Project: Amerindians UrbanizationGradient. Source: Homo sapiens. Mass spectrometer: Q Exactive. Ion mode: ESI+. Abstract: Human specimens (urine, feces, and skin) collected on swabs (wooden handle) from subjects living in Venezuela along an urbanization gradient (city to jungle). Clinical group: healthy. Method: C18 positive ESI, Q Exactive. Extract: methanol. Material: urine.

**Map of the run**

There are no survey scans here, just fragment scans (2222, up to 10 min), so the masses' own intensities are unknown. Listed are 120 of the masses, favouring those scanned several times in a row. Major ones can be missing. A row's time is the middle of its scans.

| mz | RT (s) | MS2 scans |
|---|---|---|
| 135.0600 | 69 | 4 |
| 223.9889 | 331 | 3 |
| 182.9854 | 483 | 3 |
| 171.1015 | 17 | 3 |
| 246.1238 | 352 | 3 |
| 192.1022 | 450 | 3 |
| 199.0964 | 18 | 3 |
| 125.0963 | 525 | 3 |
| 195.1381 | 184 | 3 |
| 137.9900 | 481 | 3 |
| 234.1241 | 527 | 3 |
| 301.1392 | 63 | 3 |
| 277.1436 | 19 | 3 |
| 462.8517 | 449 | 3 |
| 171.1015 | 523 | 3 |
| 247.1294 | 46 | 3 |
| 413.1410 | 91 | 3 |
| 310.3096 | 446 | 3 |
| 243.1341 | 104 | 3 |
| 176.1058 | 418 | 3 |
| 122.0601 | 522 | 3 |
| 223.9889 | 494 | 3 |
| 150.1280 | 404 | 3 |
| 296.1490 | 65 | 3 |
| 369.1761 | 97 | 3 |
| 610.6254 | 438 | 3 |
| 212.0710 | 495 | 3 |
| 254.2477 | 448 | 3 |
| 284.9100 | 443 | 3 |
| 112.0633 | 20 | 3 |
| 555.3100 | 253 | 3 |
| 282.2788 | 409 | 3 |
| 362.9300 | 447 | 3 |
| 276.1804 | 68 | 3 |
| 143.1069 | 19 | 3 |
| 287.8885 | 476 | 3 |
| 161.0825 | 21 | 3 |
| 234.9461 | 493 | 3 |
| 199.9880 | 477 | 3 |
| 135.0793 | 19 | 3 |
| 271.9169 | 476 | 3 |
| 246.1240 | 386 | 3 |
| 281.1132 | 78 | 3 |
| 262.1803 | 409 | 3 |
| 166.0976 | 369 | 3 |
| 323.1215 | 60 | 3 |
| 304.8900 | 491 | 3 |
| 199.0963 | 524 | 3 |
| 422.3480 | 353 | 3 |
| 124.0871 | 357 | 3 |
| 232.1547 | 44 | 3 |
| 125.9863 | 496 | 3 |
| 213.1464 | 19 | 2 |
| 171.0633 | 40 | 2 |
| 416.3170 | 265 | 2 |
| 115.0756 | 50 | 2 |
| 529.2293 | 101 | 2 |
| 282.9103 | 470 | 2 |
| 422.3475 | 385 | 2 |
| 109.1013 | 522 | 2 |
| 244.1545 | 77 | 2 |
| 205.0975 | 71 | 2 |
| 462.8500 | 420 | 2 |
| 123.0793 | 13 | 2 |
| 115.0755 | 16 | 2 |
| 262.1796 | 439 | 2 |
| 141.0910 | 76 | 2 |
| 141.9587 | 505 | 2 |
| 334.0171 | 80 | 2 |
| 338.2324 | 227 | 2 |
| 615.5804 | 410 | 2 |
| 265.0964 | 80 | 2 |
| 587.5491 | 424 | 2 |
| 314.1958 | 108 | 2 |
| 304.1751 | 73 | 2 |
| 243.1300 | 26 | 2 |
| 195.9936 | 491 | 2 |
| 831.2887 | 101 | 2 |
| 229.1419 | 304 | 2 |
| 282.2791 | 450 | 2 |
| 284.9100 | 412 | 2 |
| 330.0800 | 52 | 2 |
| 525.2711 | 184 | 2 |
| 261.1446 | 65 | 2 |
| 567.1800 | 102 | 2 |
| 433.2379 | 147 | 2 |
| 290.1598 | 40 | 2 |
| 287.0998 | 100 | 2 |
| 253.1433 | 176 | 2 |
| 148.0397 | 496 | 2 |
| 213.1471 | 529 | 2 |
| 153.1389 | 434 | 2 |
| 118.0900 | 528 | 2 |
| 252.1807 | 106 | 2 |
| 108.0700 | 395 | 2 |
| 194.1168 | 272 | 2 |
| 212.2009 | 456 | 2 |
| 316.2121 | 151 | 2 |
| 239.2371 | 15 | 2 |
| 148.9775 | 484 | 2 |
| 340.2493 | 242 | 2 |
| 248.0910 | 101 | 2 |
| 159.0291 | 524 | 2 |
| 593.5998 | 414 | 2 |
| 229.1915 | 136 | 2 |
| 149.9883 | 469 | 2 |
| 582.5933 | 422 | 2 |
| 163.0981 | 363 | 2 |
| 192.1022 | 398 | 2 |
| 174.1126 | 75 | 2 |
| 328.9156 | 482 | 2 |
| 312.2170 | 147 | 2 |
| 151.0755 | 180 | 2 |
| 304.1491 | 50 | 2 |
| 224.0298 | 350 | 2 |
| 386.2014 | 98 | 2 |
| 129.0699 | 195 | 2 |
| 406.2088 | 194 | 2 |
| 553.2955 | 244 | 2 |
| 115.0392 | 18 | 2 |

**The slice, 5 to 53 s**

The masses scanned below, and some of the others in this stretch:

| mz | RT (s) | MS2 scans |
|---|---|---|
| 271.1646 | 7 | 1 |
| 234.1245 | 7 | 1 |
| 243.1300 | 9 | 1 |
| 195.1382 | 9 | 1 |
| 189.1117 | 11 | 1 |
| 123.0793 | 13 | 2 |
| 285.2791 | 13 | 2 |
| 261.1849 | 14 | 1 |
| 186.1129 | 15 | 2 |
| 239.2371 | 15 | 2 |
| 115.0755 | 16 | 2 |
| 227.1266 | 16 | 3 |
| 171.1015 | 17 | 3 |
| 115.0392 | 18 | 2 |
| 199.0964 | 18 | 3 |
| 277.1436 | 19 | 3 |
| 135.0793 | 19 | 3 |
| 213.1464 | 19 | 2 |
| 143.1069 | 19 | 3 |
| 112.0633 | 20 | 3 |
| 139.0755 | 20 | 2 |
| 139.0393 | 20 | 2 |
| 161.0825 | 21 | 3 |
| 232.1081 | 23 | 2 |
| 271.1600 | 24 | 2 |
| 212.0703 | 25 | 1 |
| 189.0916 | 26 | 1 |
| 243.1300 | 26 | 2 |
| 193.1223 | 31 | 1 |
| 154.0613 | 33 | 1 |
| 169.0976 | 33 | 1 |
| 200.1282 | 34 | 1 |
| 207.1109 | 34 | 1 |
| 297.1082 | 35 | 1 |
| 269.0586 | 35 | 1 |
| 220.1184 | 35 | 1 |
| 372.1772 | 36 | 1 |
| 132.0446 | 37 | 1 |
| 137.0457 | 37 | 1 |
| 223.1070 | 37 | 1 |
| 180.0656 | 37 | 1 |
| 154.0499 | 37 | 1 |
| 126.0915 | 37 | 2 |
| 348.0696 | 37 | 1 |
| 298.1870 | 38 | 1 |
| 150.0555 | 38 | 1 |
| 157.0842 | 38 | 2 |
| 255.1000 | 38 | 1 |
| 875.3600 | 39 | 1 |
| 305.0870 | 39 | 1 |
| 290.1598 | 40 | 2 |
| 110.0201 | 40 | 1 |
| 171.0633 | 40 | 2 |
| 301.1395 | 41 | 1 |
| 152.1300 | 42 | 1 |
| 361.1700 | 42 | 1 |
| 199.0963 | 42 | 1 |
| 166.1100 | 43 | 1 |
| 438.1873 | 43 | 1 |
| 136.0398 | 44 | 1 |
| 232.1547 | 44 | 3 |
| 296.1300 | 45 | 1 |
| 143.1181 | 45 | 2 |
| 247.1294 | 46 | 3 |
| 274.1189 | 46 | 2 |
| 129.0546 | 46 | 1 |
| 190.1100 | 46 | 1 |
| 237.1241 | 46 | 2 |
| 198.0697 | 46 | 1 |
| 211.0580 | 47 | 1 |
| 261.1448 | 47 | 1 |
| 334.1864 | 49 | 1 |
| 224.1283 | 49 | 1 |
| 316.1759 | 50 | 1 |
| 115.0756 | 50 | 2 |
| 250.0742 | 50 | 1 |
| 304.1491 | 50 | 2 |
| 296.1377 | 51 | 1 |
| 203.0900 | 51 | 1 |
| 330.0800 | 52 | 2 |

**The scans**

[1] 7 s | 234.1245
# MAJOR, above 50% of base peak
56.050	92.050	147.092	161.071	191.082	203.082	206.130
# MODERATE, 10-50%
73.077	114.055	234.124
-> Best ion formula, uncertain: C12H16N3O2+.
Assigned peaks:
- 234.124 = C12H16N3O2+ (precursor)
- 206.130 = C11H16N3O+ loss of CO
- 203.082 = C11H11N2O2+ loss of CH5N
- 191.082 = C10H11N2O2+ loss of C2H5N
- 161.071 = C9H9N2O+ loss of C3H7NO
- 147.092 = C9H11N2+ loss of C3H5NO2
- 114.055 = C5H8NO2+
- 92.050 = C6H6N+
- 73.077 = C3H9N2+
- 56.050 = C3H6N+

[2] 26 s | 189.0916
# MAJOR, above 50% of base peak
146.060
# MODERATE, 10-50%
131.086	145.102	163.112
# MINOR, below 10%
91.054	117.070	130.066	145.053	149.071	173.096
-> Best ion formula, uncertain: C12H13O2+. Possibly formed in the source. Some main peaks are unassigned, so the spectrum may be mixed.

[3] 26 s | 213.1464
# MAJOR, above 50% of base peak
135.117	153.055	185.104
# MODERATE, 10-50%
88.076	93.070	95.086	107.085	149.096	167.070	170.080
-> No confident match or formula.

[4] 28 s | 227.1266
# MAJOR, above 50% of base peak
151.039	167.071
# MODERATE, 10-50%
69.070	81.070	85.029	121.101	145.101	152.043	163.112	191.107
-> Small ions: 163.112 C11H15O+, 121.101 C9H13+, 85.029 C4H5O2+, 81.070 C6H9+, 69.070 C5H9+.

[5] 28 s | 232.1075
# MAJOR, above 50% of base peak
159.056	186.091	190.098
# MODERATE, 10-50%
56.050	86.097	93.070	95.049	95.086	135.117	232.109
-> C12H14N3O2+; most likely C12H13N3O2 as [M+H]+. No structure assigned.
Candidates for C12H13N3O2 [M+H]+, with the chance of each:
- 4-Formylaminoantipyrine, Cc1c(NC=O)c(=O)n(-c2ccccc2)n1C 18%
- other 82%
Assigned peaks:
- 232.109 = C12H14N3O2+ (precursor)
- 190.098 = C10H12N3O+ loss of C2H2O
- 159.056 = C9H7N2O+ loss of C3H7NO
- 95.086 = C7H11+
- 95.049 = C6H7O+
- 93.070 = C7H9+
- 56.050 = C3H6N+

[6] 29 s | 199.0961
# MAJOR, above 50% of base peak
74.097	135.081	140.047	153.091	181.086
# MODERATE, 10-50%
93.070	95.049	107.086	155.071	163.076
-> C10H15O4+; most likely C10H14O4 as [M+H]+. No structure assigned.
Assigned peaks:
- 181.086 = C10H13O3+ loss of H2O
- 163.076 = C10H11O2+ loss of 2 H2O
- 155.071 = C8H11O3+ loss of C2H4O
- 153.091 = C9H13O2+ loss of CH2O2
- 140.047 = C7H8O3+•
- 135.081 = C9H11O+ loss of CH2O2 + H2O
- 107.086 = C8H11+ loss of C2H4O4
- 95.049 = C6H7O+
- 93.070 = C7H9+

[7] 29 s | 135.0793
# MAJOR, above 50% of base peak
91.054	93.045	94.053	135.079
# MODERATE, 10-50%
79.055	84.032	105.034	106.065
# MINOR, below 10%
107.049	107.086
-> Small ions: 107.049 C7H7O+, 106.065 C7H8N+, 93.045 C5H5N2+, 91.054 C7H7+, 79.055 C6H7+. Commonly read as 91.054 (benzyl or tropylium), though other structures fit.

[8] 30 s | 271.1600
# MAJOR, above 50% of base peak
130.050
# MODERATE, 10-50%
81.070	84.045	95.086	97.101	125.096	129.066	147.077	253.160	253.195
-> Small ions: 84.045 C4H6NO+. Commonly read as 84.045 (glutamate or glutamine fragment), though other structures fit.

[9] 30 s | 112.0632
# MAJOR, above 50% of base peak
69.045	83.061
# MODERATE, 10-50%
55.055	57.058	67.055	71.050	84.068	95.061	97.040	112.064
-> Mass differences fit CO to 84.068. Small ions: 97.040 C4H5N2O+, 95.061 C5H7N2+, 83.061 C4H7N2+, 71.050 C4H7O+, 69.045 C3H5N2+, 67.055 C5H7+, 55.055 C4H7+.

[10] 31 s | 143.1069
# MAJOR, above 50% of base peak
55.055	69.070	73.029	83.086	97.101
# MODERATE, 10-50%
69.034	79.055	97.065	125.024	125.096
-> C8H15O2+; most likely C8H14O2 as [M+H]+. No structure assigned.
Candidates for C8H14O2 [M+H]+, with the chance of each:
- CCCC1CCCC(=O)O1 10%
- other 90%
Assigned peaks:
- 125.096 = C8H13O+ loss of H2O
- 97.101 = C7H13+ loss of CH2O2
- 97.065 = C6H9O+ loss of C2H6O
- 83.086 = C6H11+ loss of C2H4O2
- 79.055 = C6H7+
- 73.029 = C3H5O2+ loss of C5H10
- 69.070 = C5H9+ loss of C3H6O2
- 69.034 = C4H5O+ loss of C4H10O
- 55.055 = C4H7+ loss of C4H8O2

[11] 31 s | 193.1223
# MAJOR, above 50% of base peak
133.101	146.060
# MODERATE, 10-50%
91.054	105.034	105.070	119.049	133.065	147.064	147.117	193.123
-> Ion formula C12H17O2+; adduct and structure open.
Candidates, with the chance of each:
- Jasmonic acid, CCC=CCC1C(=O)CCC1CC(=O)O as [M+H-H2O]+ 27%
- CC1(C)C2CC=C(C=CC(=O)O)C1C2 as [M+H]+ 8%
- other 65%
Assigned peaks:
- 193.123 = C12H17O2+ (precursor)
- 147.117 = C11H15+ loss of CH2O2
- 133.101 = C10H13+ loss of C2H4O2
- 133.065 = C9H9O+ loss of C3H8O
- 119.049 = C8H7O+ loss of C4H10O
- 105.070 = C8H9+ loss of C4H8O2
- 105.034 = C7H5O+ loss of C5H12O
- 91.054 = C7H7+

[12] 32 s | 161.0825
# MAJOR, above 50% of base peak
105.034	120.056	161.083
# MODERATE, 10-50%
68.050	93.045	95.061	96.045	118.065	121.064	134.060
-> Best ion formula, uncertain: C8H9N4+.
Assigned peaks:
- 161.083 = C8H9N4+ (precursor)
- 121.064 = C6H7N3+•
- 120.056 = C6H6N3+ loss of C2H3N
- 95.061 = C5H7N2+ loss of C3H2N2
- 93.045 = C5H5N2+ loss of C3H4N2
- 68.050 = C4H6N+ loss of C4H3N3

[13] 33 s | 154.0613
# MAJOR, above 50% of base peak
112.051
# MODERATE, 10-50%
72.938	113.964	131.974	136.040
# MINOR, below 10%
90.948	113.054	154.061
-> Tentatively N-(2-oxo-1H-pyrimidin-6-yl)acetamide, CC(=O)Nc1ccnc(=O)[nH]1 (C6H7N3O2, [M+H]+).
Candidates for C6H7N3O2 [M+H]+, with the chance of each:
- N-(2-oxo-1H-pyrimidin-6-yl)acetamide, CC(=O)Nc1ccnc(=O)[nH]1 50%
- other 50%
Assigned peaks:
- 154.061 = C6H8N3O2+ (precursor)
- 112.051 = C4H6N3O+ loss of C2H2O

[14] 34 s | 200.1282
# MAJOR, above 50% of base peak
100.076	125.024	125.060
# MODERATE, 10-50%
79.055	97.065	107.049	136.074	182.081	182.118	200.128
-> Best ion formula, uncertain: C10H18NO3+.
Assigned peaks:
- 200.128 = C10H18NO3+ (precursor)
- 182.118 = C10H16NO2+ loss of H2O
- 125.060 = C7H9O2+ loss of C3H9NO
- 107.049 = C7H7O+
- 100.076 = C5H10NO+
- 97.065 = C6H9O+
- 79.055 = C6H7+

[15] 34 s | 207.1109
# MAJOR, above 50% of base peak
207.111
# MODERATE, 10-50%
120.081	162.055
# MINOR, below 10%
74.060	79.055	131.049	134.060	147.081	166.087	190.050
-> Ion formula C9H16N2NaO2+; adduct and structure open. This ion alone may not settle the call.

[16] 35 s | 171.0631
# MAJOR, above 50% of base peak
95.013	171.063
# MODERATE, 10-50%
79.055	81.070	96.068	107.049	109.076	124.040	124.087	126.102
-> Best ion formula, uncertain: C6H12NaO4+. The call may need more than this one scan.

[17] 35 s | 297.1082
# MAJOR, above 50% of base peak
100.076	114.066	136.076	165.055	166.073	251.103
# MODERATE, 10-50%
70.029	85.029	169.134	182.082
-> Tentatively NC(CC(=O)NC(Cc1ccc(O)cc1)C(=O)O)C(=O)O (C13H16N2O6, [M+H]+). A better scan would help confirm this.
Candidates for C13H16N2O6 [M+H]+, with the chance of each:
- NC(CC(=O)NC(Cc1ccc(O)cc1)C(=O)O)C(=O)O 53%
- Aspartyltyrosine, NC(CC(=O)O)C(=O)NC(Cc1ccc(O)cc1)C(=O)O 7%
- other 40%
Assigned peaks:
- 251.103 = C12H15N2O4+ loss of CH2O2
- 182.082 = C9H12NO3+
- 165.055 = C9H9O3+
- 136.076 = C8H10NO+
- 100.076 = C5H10NO+
- 85.029 = C4H5O2+
- 70.029 = C3H4NO+

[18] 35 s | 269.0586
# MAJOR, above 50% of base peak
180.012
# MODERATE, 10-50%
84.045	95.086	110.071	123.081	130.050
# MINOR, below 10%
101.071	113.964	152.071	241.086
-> Ranked ion formulas (unconfirmed): C11H13N2O4S+ 0.67. The first would be C11H12N2O4S as [M+H]+. If C11H13N2O4S+: assigned ions: 180.012 C8H6NO2S+, 152.071 C8H10NO2+, 130.050 C5H8NO3+, 123.081 C8H11O+, 113.964 C3NO2S+, 101.071 C4H9N2O+, 95.086 C7H11+, 84.045 C4H6NO+.

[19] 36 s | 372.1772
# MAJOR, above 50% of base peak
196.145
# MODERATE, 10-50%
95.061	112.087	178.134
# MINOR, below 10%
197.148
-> Best ion formula, uncertain: C16H26N3O7+. This ion alone may not settle the call.
Assigned peaks:
- 196.145 = C10H18N3O+
- 178.134 = C10H16N3+
- 112.087 = C5H10N3+
- 95.061 = C5H7N2+

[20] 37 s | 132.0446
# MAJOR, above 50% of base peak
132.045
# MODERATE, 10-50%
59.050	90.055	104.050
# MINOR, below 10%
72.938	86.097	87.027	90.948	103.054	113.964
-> Ion formula C8H6NO+; adduct and structure open. This ion alone may not settle the call.

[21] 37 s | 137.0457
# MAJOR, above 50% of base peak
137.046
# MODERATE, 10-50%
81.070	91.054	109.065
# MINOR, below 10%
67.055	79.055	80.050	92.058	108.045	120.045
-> C5H5N4O+; most likely C5H4N4O as [M+H]+. No structure assigned.

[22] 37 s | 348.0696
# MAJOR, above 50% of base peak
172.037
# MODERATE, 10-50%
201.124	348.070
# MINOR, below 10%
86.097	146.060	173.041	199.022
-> C14H15NNaO8+; most likely C14H15NO8 as [M+Na]+. No structure assigned.
Candidates for C14H15NO8 [M+Na]+, with the chance of each:
- Dihyroxy-1H-indole glucuronide I, O=C(O)C1OC(Oc2cc3[nH]ccc3cc2O)C(O)C(O)C1O 8%
- O=C1Nc2ccccc2C1OC1OC(C(=O)O)C(O)C(O)C1O (in silico) 5%
- other 87%
Assigned peaks:
- 348.070 = C14H15NNaO8+ (precursor)
- 172.037 = C8H7NNaO2+

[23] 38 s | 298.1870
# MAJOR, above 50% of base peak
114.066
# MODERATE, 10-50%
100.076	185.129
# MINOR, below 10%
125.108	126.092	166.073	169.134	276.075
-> Small ions: 169.134 C9H17N2O+, 166.073 C6H8N5O+, 114.066 C4H8N3O+. Ranked ion formulas (unconfirmed): C13H24N5O3+ 0.49.

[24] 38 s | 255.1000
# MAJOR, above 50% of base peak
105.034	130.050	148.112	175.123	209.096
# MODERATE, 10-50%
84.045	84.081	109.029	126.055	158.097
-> Small ions: 148.112 C10H14N+, 109.029 C6H5O2+, 84.081 C5H10N+, 84.045 C4H6NO+. Commonly read as 84.081 (lysine or pipecolate immonium), 84.045 (glutamate or glutamine fragment), though other structures fit.

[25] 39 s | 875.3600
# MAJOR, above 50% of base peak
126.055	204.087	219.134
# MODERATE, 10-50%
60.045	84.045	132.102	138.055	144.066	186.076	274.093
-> Best ion formula, uncertain: C34H59N4O22+.
Assigned peaks:
- 274.093 = C11H16NO7+
- 219.134 = C9H19N2O4+
- 204.087 = C8H14NO5+
- 186.076 = C8H12NO4+
- 144.066 = C6H10NO3+
- 138.055 = C7H8NO2+
- 132.102 = C6H14NO2+
- 126.055 = C6H8NO2+
- 84.045 = C4H6NO+
- 60.045 = C2H6NO+

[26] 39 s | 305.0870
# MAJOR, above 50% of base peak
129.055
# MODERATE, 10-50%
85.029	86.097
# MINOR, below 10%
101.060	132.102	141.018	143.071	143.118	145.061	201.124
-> Mass differences fit C6H8O6 to 129.055. Small ions: 129.055 C6H9O3+, 86.097 C5H12N+, 85.029 C4H5O2+. Commonly read as 86.097 (leucine or isoleucine immonium), though other structures fit.

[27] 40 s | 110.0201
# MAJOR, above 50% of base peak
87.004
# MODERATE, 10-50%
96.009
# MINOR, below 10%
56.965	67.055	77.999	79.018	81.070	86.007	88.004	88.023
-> No annotation.

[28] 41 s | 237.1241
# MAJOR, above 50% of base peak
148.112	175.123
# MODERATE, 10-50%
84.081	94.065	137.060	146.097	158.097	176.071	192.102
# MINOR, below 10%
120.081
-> Ion formula C12H17N2O3+; adduct and structure open.
Candidates for C12H18N2O4 [M+H-H2O]+, with the chance of each:
- pyrraline, NC(CCCCn1c(C=O)ccc1CO)C(=O)O 25%
- other 75%
Assigned peaks:
- 192.102 = C11H14NO2+ loss of CH3NO
- 176.071 = C10H10NO2+ loss of C2H7NO
- 175.123 = C11H15N2+ loss of CH2O3
- 158.097 = C11H12N+ loss of CH5NO3
- 148.112 = C10H14N+ loss of C2H3NO3
- 146.097 = C10H12N+ loss of C2H5NO3
- 137.060 = C8H9O2+
- 120.081 = C8H10N+
- 94.065 = C6H8N+
- 84.081 = C5H10N+

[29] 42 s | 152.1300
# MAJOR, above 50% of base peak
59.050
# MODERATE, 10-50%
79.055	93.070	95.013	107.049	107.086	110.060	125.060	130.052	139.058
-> Small ions: 107.086 C8H11+, 93.070 C7H9+, 79.055 C6H7+.

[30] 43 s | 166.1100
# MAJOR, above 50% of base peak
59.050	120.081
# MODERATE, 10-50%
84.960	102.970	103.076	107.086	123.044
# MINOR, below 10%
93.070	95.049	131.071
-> Small ions: 120.081 C8H10N+, 107.086 C8H11+, 95.049 C6H7O+, 93.070 C7H9+. Commonly read as 120.081 (phenylalanine immonium), though other structures fit.

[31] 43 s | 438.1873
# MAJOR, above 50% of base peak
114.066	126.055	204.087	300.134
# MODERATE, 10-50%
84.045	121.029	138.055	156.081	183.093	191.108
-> C20H28N3O8+; most likely C20H27N3O8 as [M+H]+. No structure assigned. A better scan would help confirm this.
Assigned peaks:
- 300.134 = C16H18N3O3+
- 204.087 = C8H14NO5+
- 191.108 = C12H15O2+
- 183.093 = C12H11N2+
- 156.081 = C11H10N+
- 138.055 = C7H8NO2+
- 126.055 = C6H8NO2+
- 121.029 = C7H5O2+
- 114.066 = C4H8N3O+
- 84.045 = C4H6NO+

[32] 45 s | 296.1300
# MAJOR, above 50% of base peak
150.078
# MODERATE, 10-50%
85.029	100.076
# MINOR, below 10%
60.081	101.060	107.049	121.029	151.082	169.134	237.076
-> Small ions: 100.076 C5H10NO+, 85.029 C4H5O2+. Commonly read as 85.029 (the acylcarnitine marker), though other structures fit.

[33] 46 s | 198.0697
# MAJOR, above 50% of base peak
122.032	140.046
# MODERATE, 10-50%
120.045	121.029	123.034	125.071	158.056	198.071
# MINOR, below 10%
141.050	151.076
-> Ion formula C7H9N4O3+; adduct and structure open. What was isolated is the M+1 isotope of that ion.

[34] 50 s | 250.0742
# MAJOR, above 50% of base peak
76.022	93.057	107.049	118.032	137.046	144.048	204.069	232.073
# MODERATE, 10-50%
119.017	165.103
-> C9H16NO5S+; most likely C9H15NO5S as [M+H]+. No structure assigned. Class: Carboxylic acids and derivatives.
Assigned peaks:
- 204.069 = C8H14NO3S+ loss of CH2O2
- 144.048 = C6H10NOS+
- 119.017 = C4H7O2S+
- 118.032 = C4H8NOS+
- 107.049 = C7H7O+
- 93.057 = C6H7N+•
- 76.022 = C2H6NS+

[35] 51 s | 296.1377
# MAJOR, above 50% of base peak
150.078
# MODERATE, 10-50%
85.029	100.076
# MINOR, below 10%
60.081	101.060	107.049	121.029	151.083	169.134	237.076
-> Small ions: 169.134 C9H17N2O+, 100.076 C5H10NO+, 85.029 C4H5O2+, 60.081 C3H10N+. Commonly read as 85.029 (the acylcarnitine marker), though other structures fit.

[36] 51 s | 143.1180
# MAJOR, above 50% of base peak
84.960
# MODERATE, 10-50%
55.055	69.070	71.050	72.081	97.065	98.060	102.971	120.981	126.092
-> Ion formula C7H15N2O+; adduct and structure open.

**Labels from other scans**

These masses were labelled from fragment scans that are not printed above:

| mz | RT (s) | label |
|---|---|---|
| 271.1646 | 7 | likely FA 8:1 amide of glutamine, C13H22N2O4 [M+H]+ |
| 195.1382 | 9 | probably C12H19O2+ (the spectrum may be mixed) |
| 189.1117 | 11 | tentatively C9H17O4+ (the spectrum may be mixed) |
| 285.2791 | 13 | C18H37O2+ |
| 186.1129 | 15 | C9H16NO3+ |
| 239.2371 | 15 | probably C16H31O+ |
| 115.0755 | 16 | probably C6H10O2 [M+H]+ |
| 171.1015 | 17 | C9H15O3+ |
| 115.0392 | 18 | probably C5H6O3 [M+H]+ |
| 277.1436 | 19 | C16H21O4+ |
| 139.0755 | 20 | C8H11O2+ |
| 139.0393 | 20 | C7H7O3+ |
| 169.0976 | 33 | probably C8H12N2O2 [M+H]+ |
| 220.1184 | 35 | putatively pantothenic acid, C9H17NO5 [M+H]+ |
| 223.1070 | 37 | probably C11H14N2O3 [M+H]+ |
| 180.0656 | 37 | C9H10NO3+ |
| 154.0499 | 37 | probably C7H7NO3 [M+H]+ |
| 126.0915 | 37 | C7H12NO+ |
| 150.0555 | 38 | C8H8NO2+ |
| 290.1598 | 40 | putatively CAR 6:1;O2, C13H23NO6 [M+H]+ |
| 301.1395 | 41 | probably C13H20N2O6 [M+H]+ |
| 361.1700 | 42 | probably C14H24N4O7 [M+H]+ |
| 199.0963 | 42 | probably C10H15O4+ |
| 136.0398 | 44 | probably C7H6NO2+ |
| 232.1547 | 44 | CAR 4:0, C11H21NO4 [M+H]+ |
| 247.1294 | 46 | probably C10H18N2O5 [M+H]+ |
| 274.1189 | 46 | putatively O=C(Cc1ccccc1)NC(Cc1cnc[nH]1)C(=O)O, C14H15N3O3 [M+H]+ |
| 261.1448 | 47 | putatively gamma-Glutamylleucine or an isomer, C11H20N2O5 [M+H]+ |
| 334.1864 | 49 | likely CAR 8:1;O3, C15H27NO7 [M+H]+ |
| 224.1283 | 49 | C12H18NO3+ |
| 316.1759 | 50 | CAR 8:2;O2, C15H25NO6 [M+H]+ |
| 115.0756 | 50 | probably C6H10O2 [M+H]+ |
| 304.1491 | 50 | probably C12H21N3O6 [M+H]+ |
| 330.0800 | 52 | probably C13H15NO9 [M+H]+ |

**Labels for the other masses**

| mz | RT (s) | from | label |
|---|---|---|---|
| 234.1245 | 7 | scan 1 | tentatively C12H16N3O2+ |
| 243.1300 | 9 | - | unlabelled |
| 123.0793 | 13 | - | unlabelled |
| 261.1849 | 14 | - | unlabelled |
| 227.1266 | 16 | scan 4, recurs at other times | unlabelled (perhaps background, or a peak's tail) |
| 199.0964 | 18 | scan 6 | probably C10H14O4 [M+H]+ |
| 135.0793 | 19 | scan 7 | unlabelled |
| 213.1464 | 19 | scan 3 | unlabelled |
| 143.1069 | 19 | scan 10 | probably C8H14O2 [M+H]+ |
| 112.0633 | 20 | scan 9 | unlabelled |
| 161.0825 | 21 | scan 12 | tentatively C8H9N4+ |
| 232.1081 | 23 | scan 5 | probably C12H13N3O2 [M+H]+ |
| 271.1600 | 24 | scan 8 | unlabelled |
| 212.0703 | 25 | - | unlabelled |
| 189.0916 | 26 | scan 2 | tentatively C12H13O2+ (the spectrum may be mixed) |
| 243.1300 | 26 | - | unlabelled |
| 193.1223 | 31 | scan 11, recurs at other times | C12H17O2+ (perhaps background, or a peak's tail) |
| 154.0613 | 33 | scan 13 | tentatively N-(2-oxo-1H-pyrimidin-6-yl)acetamide, C6H7N3O2 [M+H]+ |
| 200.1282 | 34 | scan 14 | tentatively C10H18NO3+ |
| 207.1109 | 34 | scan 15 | probably C9H16N2NaO2+ |
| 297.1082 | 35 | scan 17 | tentatively NC(CC(=O)NC(Cc1ccc(O)cc1)C(=O)O)C(=O)O, C13H16N2O6 [M+H]+ |
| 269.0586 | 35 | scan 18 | unlabelled |
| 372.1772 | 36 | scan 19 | tentatively C16H26N3O7+ |
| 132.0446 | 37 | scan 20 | probably C8H6NO+ |
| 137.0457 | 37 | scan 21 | probably C5H4N4O [M+H]+ |
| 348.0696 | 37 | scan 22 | probably C14H15NO8 [M+Na]+ |
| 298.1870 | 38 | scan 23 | unlabelled |
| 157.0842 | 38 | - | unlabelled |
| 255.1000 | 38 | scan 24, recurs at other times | unlabelled (perhaps background, or a peak's tail) |
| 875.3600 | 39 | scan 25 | tentatively C34H59N4O22+ |
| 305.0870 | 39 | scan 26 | unlabelled |
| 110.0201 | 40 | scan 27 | unlabelled |
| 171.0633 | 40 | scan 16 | tentatively C6H12NaO4+ |
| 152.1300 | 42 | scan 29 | unlabelled |
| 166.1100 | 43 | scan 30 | unlabelled |
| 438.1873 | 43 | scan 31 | probably C20H27N3O8 [M+H]+ |
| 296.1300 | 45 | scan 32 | unlabelled |
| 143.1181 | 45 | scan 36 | probably C7H15N2O+ |
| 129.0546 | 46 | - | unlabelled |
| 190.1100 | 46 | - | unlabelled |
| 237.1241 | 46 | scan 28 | C12H17N2O3+ |
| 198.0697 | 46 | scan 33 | perhaps an isotope peak of C7H9N4O3+ |
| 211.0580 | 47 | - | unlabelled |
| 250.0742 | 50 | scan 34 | probably C9H15NO5S [M+H]+ |
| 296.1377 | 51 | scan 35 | unlabelled |
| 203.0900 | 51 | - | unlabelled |